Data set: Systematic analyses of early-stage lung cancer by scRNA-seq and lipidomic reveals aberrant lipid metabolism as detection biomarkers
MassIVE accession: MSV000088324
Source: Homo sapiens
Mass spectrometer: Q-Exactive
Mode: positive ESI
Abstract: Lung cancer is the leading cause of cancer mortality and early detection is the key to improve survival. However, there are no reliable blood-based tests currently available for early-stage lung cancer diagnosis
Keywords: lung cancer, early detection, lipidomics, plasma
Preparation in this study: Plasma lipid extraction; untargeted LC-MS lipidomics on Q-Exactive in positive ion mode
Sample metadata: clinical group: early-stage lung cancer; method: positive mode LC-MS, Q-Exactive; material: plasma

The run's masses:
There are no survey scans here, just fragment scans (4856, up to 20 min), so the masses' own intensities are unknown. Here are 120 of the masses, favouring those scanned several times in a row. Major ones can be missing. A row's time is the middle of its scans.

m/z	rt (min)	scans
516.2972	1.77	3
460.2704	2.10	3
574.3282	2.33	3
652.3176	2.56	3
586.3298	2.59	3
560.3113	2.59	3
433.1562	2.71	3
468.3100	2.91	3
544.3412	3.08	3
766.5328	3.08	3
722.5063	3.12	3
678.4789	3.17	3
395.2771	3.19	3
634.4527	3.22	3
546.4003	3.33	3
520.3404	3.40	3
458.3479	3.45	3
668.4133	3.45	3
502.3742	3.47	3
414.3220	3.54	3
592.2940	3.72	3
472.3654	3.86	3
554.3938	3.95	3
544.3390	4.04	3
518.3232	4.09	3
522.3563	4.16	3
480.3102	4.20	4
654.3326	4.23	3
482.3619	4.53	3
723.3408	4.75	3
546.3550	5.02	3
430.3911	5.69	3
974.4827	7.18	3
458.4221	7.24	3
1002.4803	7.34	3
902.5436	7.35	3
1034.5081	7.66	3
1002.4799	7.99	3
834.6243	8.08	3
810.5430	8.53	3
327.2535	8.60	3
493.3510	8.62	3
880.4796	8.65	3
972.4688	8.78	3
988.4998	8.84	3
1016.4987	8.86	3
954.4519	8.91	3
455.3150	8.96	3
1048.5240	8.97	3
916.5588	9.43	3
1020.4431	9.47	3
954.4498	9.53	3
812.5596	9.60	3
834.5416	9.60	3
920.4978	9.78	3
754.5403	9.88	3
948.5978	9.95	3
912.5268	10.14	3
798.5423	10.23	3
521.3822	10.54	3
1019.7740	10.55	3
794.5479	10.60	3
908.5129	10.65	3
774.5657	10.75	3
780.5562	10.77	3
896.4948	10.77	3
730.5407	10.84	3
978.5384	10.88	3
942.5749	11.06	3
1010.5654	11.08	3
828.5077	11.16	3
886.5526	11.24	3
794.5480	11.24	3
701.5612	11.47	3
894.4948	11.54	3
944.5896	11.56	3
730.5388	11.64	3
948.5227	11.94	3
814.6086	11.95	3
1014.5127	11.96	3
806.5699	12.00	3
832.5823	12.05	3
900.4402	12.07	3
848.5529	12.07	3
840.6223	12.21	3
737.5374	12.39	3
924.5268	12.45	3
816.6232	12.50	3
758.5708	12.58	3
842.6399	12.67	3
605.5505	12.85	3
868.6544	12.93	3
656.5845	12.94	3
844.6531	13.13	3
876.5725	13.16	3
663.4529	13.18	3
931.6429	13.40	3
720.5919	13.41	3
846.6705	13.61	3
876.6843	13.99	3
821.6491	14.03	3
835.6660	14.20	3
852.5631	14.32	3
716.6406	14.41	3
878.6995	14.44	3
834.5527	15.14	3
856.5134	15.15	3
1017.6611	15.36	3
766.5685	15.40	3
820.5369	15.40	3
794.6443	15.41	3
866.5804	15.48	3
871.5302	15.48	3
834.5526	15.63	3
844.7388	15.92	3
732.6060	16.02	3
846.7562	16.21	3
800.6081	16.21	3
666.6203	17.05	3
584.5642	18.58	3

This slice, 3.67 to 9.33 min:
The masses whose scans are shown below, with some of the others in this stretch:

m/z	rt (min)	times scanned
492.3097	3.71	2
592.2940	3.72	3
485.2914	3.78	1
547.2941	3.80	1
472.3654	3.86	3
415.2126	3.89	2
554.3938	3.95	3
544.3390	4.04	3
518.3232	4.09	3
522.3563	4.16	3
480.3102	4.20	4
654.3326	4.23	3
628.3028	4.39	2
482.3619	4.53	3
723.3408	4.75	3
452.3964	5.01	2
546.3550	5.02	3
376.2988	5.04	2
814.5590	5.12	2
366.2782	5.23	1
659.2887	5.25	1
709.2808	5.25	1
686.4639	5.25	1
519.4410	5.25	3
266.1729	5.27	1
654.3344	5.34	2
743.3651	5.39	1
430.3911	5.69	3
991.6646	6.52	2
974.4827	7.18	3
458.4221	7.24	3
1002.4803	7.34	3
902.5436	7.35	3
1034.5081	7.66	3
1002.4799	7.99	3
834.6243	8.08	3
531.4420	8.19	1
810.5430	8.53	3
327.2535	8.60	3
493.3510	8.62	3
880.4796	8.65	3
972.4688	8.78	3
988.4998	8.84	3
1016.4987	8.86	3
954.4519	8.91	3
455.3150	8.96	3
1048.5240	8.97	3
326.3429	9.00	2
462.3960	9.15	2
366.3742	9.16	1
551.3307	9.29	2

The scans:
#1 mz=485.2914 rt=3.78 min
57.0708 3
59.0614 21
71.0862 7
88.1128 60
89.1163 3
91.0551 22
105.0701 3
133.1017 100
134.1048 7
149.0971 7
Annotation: [M+H]+ of C29H40O6; best candidate, uncertain: CCCc1ccc(C2OC(C(O)CO)C3OC(c4ccc(CCC)cc4)OC(CCC)C3O2)cc1. Confidence 0.68. Class: Benzene and substituted derivatives.
Fragment ions: 149.0971 C10H13O+; 133.1017 C10H13+; 91.0551 C7H7+; 71.0862 C5H11+
Possible structures for C29H40O6 [M+H]+ (probability): CCCc1ccc(C2OC(C(O)CO)C3OC(c4ccc(CCC)cc4)OC(CCC)C3O2)cc1 (68%); none of these (32%)

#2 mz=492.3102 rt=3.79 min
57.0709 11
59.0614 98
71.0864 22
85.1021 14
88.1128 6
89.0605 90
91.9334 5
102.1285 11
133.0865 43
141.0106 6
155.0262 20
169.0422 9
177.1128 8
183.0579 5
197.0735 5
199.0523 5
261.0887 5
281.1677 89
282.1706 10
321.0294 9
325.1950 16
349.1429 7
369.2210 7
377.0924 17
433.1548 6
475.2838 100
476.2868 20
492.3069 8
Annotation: Ion formula probably C25H47ClNO6+. Confidence 0.69.
Fragment ions: 492.3069 precursor; 475.2838 C25H44ClO6+ (loss of NH3); 349.1429 C16H26ClO6+; 261.0887 C12H18ClO4+; 199.0523 C10H12ClO2+; 197.0735 C11H14ClO+; 183.0579 C10H12ClO+; 169.0422 C9H10ClO+; 155.0262 C8H8ClO+; 141.0106 C7H6ClO+; 85.1021 C6H13+; 71.0864 C5H11+; 57.0709 C4H9+
Possible structures for C25H43ClO6 [M+NH4]+ (probability): CCCCCCCCCc1ccc(OCCOCCOCCOCCOCCO)c(Cl)c1 (in silico) (7%); CCCCCCC(C)(C)c1ccc(OCCOCCOCCOCCOCCO)c(Cl)c1 (in silico) (5%); none of these (88%)

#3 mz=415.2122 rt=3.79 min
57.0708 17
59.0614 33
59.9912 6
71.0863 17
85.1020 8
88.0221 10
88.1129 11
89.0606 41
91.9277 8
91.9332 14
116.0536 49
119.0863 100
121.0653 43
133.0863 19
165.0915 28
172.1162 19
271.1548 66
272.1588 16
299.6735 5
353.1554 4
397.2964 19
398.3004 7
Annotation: Ion formula probably C24H31O6+. Confidence 0.65.
Fragment ions: 271.1548 C14H23O5+; 165.0915 C10H13O2+; 121.0653 C8H9O+; 119.0863 C9H11+; 85.1020 C6H13+; 71.0863 C5H11+; 57.0708 C4H9+
Possible structures for C24H30O6 [M+H]+ (probability): Dimethyldibenzylidene sorbitol, Cc1ccc(C2OC3COC(c4ccc(C)c(C)c4)OC3C(C(O)CO)O2)cc1C (33%); none of these (67%)

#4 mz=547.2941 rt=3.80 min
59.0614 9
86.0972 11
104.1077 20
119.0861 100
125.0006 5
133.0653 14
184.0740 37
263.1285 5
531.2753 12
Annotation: Low-mass fragments fit 119.0861 C9H11+, 104.1077 C5H14NO+, 86.0972 C5H12N+, 59.0614 C2H7N2+. No confident formula. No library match.

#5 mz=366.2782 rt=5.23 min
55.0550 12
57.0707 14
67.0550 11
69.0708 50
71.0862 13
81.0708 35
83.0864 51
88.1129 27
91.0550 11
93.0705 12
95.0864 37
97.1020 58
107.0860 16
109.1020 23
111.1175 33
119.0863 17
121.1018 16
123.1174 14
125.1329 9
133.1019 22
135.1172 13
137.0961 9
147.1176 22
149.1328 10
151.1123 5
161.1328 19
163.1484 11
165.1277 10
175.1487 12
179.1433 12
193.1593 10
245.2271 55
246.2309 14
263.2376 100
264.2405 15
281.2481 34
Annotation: Ion formula C19H41ClNO3+; adduct and structure open. This ion alone may not settle the call. Confidence 0.92.
Fragment ions: 193.1593 C13H21O+; 179.1433 C12H19O+; 175.1487 C13H19+; 165.1277 C11H17O+; 163.1484 C12H19+; 161.1328 C12H17+; 151.1123 C10H15O+; 149.1328 C11H17+; 147.1176 C11H15+; 137.0961 C9H13O+; 135.1172 C10H15+; 133.1019 C10H13+; 125.1329 C9H17+; 123.1174 C9H15+; 121.1018 C9H13+; 119.0863 C9H11+; 111.1175 C8H15+; 109.1020 C8H13+; 107.0860 C8H11+; 97.1020 C7H13+; 95.0864 C7H11+; 93.0705 C7H9+; 91.0550 C7H7+; 83.0864 C6H11+; 81.0708 C6H9+; 71.0862 C5H11+; 69.0708 C5H9+; 67.0550 C5H7+; 57.0707 C4H9+; 55.0550 C4H7+

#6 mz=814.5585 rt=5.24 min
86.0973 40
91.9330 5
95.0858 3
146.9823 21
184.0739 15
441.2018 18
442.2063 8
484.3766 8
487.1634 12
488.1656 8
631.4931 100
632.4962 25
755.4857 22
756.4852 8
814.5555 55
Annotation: Probably PC 34:1;O2, C42H82NO10P, as [M+Na]+. Confidence 0.77.
Fragment ions: 814.5555 precursor; 756.4852 C38H72NNaO10P+ (loss of C4H10); 755.4857 C39H73NaO10P+ (loss of C3H9N); 146.9823 C2H5NaO4P+; 86.0973 C5H12N+

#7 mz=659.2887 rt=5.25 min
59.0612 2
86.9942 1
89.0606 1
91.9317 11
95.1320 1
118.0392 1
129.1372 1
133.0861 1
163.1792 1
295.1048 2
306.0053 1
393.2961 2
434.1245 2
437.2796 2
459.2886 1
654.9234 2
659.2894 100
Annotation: Ion formula probably C33H50NaO8P2+. This ion alone may not settle the call.

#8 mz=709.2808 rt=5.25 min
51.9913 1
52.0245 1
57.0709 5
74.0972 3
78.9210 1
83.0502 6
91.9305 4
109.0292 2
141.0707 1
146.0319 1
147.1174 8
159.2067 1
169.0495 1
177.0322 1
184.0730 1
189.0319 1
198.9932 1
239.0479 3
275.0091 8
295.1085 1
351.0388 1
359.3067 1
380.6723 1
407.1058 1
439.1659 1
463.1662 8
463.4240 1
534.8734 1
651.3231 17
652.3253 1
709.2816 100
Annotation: Low-mass fragments fit 147.1174 C11H15+, 141.0707 C11H9+, 74.0972 C4H12N+, 57.0709 C4H9+. No confident formula. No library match.

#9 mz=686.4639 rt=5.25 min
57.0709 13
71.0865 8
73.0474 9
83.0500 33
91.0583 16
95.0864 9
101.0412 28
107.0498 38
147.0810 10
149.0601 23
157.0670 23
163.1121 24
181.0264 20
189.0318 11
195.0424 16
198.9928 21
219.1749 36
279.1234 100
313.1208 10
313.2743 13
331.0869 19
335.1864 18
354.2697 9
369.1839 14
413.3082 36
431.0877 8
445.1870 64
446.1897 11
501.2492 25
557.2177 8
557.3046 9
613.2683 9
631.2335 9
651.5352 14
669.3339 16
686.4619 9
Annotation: C40H64NO8+; most likely C40H60O8 as [M+NH4]+. No structure assigned. Confidence 0.89. Class: Benzene and substituted derivatives.
Fragment ions: 686.4619 precursor; 501.2492 C28H37O8+; 445.1870 C24H29O8+; 413.3082 C27H41O3+; 335.1864 C19H27O5+; 313.2743 C19H37O3+; 279.1234 C15H19O5+; 219.1749 C15H23O+; 163.1121 C11H15O+; 157.0670 C11H9O+; 149.0601 C9H9O2+; 147.0810 C10H11O+; 107.0498 C7H7O+; 95.0864 C7H11+; 83.0500 C5H7O+; 71.0865 C5H11+; 57.0709 C4H9+
Possible structures for C40H60O8 [M+NH4]+ (probability): CC(C)(C)c1cc(CCC(=O)OCC2(COC(=O)CCc3cc(C(C)(C)C)c(O)c(C(C)(C)C)c3)COCOC2)cc(C(C)(C)C)c1O (in silico) (19%); CC(COC=O)(COC(=O)CCc1cc(C(C)(C)C)c(O)c(C(C)(C)C)c1)COC(=O)CCc1cc(C(C)(C)C)c(O)c(C(C)(C)C)c1 (4%); none of these (77%)

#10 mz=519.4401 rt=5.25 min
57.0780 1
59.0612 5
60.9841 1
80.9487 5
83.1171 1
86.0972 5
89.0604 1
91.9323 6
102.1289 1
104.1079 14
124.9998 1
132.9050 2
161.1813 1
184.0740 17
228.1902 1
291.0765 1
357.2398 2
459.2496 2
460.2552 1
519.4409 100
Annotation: Low-mass fragments fit 104.1079 C5H14NO+, 102.1289 C6H16N+, 89.0604 C4H9O2+, 86.0972 C5H12N+, 59.0612 C2H7N2+. No confident formula. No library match.

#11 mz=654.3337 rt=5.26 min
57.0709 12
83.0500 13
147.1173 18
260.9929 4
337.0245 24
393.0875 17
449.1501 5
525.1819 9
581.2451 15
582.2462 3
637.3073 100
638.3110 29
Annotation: [M+NH4]+ of C33H50O8P2; best candidate, uncertain: CC(C)(C)c1ccc(OP2(=O)OCC3(CO2)COP(=O)(Oc2ccc(C(C)(C)C)cc2C(C)(C)C)OC3)c(C(C)(C)C)c1. Confidence 0.62.
Fragment ions: 637.3073 C33H51O8P2+ (loss of NH3); 581.2451 C29H43O8P2+ (loss of C4H11N); 525.1819 C25H35O8P2+; 449.1501 C19H31O8P2+; 393.0875 C15H23O8P2+; 147.1173 C11H15+; 83.0500 C5H7O+; 57.0709 C4H9+
Possible structures for C33H50O8P2 [M+NH4]+ (probability): CC(C)(C)c1ccc(OP2(=O)OCC3(CO2)COP(=O)(Oc2ccc(C(C)(C)C)cc2C(C)(C)C)OC3)c(C(C)(C)C)c1 (62%); none of these (38%)

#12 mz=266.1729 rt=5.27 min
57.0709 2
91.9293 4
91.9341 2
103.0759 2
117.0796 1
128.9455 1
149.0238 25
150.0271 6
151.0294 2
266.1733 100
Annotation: Ion formula C13H25NNaO3+; adduct and structure open. This ion alone may not settle the call.

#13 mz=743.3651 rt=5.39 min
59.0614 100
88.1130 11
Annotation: Low-mass fragments fit 88.1130 C5H14N+, 59.0614 C2H7N2+. No confident formula. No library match.

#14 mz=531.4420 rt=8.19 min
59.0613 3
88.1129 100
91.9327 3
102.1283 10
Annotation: Low-mass fragments fit 102.1283 C6H16N+, 88.1129 C5H14N+. No confident formula. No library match.

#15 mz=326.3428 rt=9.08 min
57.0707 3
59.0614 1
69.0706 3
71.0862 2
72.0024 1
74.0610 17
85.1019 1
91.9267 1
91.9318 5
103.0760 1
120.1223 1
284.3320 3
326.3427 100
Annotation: C21H44NO+; most likely C21H43NO as [M+H]+. No structure assigned. Confidence 0.93.
Fragment ions: 326.3427 precursor; 284.3320 C19H42N+ (loss of C2H2O); 85.1019 C6H13+; 74.0610 C3H8NO+; 71.0862 C5H11+; 69.0706 C5H9+; 57.0707 C4H9+
Possible structures for C21H43NO [M+H]+ (probability): N-methyl-N-octadecylacetamide, CCCCCCCCCCCCCCCCCCN(C)C(C)=O (48%); none of these (52%)

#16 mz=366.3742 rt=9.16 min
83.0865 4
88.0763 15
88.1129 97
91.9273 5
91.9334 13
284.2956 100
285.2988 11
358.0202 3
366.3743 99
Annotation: C24H48NO+; most likely C24H47NO as [M+H]+. No structure assigned. Confidence 0.74.
Fragment ions: 366.3743 precursor; 284.2956 C18H38NO+ (loss of C6H10); 88.1129 C5H14N+; 88.0763 C4H10NO+; 83.0865 C6H11+

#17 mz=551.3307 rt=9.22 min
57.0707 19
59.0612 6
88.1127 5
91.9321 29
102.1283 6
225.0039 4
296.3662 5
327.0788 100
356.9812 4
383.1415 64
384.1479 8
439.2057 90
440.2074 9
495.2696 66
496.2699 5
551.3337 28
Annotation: Ion formula C34H48O4P+; adduct and structure open. Confidence 0.99. Class: Organic phosphoric acids and derivatives.
Fragment ions: 551.3337 precursor; 495.2696 C30H40O4P+ (loss of C4H8); 439.2057 C26H32O4P+; 383.1415 C22H24O4P+; 327.0788 C18H16O4P+; 57.0707 C4H9+

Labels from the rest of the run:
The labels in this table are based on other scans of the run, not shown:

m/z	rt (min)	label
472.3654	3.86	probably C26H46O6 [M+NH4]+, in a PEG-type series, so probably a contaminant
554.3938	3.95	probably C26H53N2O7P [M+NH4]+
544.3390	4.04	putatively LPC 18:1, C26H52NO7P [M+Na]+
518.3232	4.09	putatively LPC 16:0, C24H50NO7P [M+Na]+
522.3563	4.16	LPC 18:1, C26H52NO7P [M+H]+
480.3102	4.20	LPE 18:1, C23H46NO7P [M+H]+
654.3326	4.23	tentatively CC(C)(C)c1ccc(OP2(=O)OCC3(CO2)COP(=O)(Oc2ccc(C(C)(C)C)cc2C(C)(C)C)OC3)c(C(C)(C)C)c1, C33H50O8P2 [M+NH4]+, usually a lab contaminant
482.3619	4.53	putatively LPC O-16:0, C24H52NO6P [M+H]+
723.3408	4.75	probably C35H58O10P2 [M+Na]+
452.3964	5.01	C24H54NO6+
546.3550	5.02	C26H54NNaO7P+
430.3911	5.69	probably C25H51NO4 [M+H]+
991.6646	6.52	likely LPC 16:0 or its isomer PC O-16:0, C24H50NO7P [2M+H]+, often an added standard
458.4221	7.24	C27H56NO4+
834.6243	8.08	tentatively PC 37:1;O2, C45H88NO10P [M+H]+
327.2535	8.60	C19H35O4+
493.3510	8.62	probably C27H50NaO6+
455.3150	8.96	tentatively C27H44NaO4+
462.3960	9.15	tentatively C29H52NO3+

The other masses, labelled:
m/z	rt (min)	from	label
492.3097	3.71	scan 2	tentatively C25H47ClNO6+, in a PEG-type series, so probably a contaminant
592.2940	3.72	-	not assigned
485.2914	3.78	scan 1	tentatively CCCc1ccc(C2OC(C(O)CO)C3OC(c4ccc(CCC)cc4)OC(CCC)C3O2)cc1, C29H40O6 [M+H]+
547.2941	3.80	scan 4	not assigned
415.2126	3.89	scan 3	tentatively C24H31O6+
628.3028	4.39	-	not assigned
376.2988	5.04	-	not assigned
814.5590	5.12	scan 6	likely PC 34:1;O2, C42H82NO10P [M+Na]+
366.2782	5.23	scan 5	probably C19H41ClNO3+
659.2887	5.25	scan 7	tentatively C33H50NaO8P2+
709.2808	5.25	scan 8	not assigned
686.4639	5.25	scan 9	probably C40H60O8 [M+NH4]+
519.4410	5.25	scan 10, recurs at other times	not assigned (perhaps background, or a peak's tail)
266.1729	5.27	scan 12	probably C13H25NNaO3+
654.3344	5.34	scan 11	tentatively CC(C)(C)c1ccc(OP2(=O)OCC3(CO2)COP(=O)(Oc2ccc(C(C)(C)C)cc2C(C)(C)C)OC3)c(C(C)(C)C)c1, C33H50O8P2 [M+NH4]+, usually a lab contaminant
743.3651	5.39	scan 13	not assigned
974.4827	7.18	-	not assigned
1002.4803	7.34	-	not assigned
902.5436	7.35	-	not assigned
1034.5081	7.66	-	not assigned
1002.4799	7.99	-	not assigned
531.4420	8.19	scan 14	not assigned
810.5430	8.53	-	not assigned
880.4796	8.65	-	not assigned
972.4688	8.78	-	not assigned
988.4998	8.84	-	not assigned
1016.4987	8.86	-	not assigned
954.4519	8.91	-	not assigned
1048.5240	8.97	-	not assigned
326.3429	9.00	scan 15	probably C21H43NO [M+H]+
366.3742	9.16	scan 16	probably C24H47NO [M+H]+
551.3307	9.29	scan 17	C34H48O4P+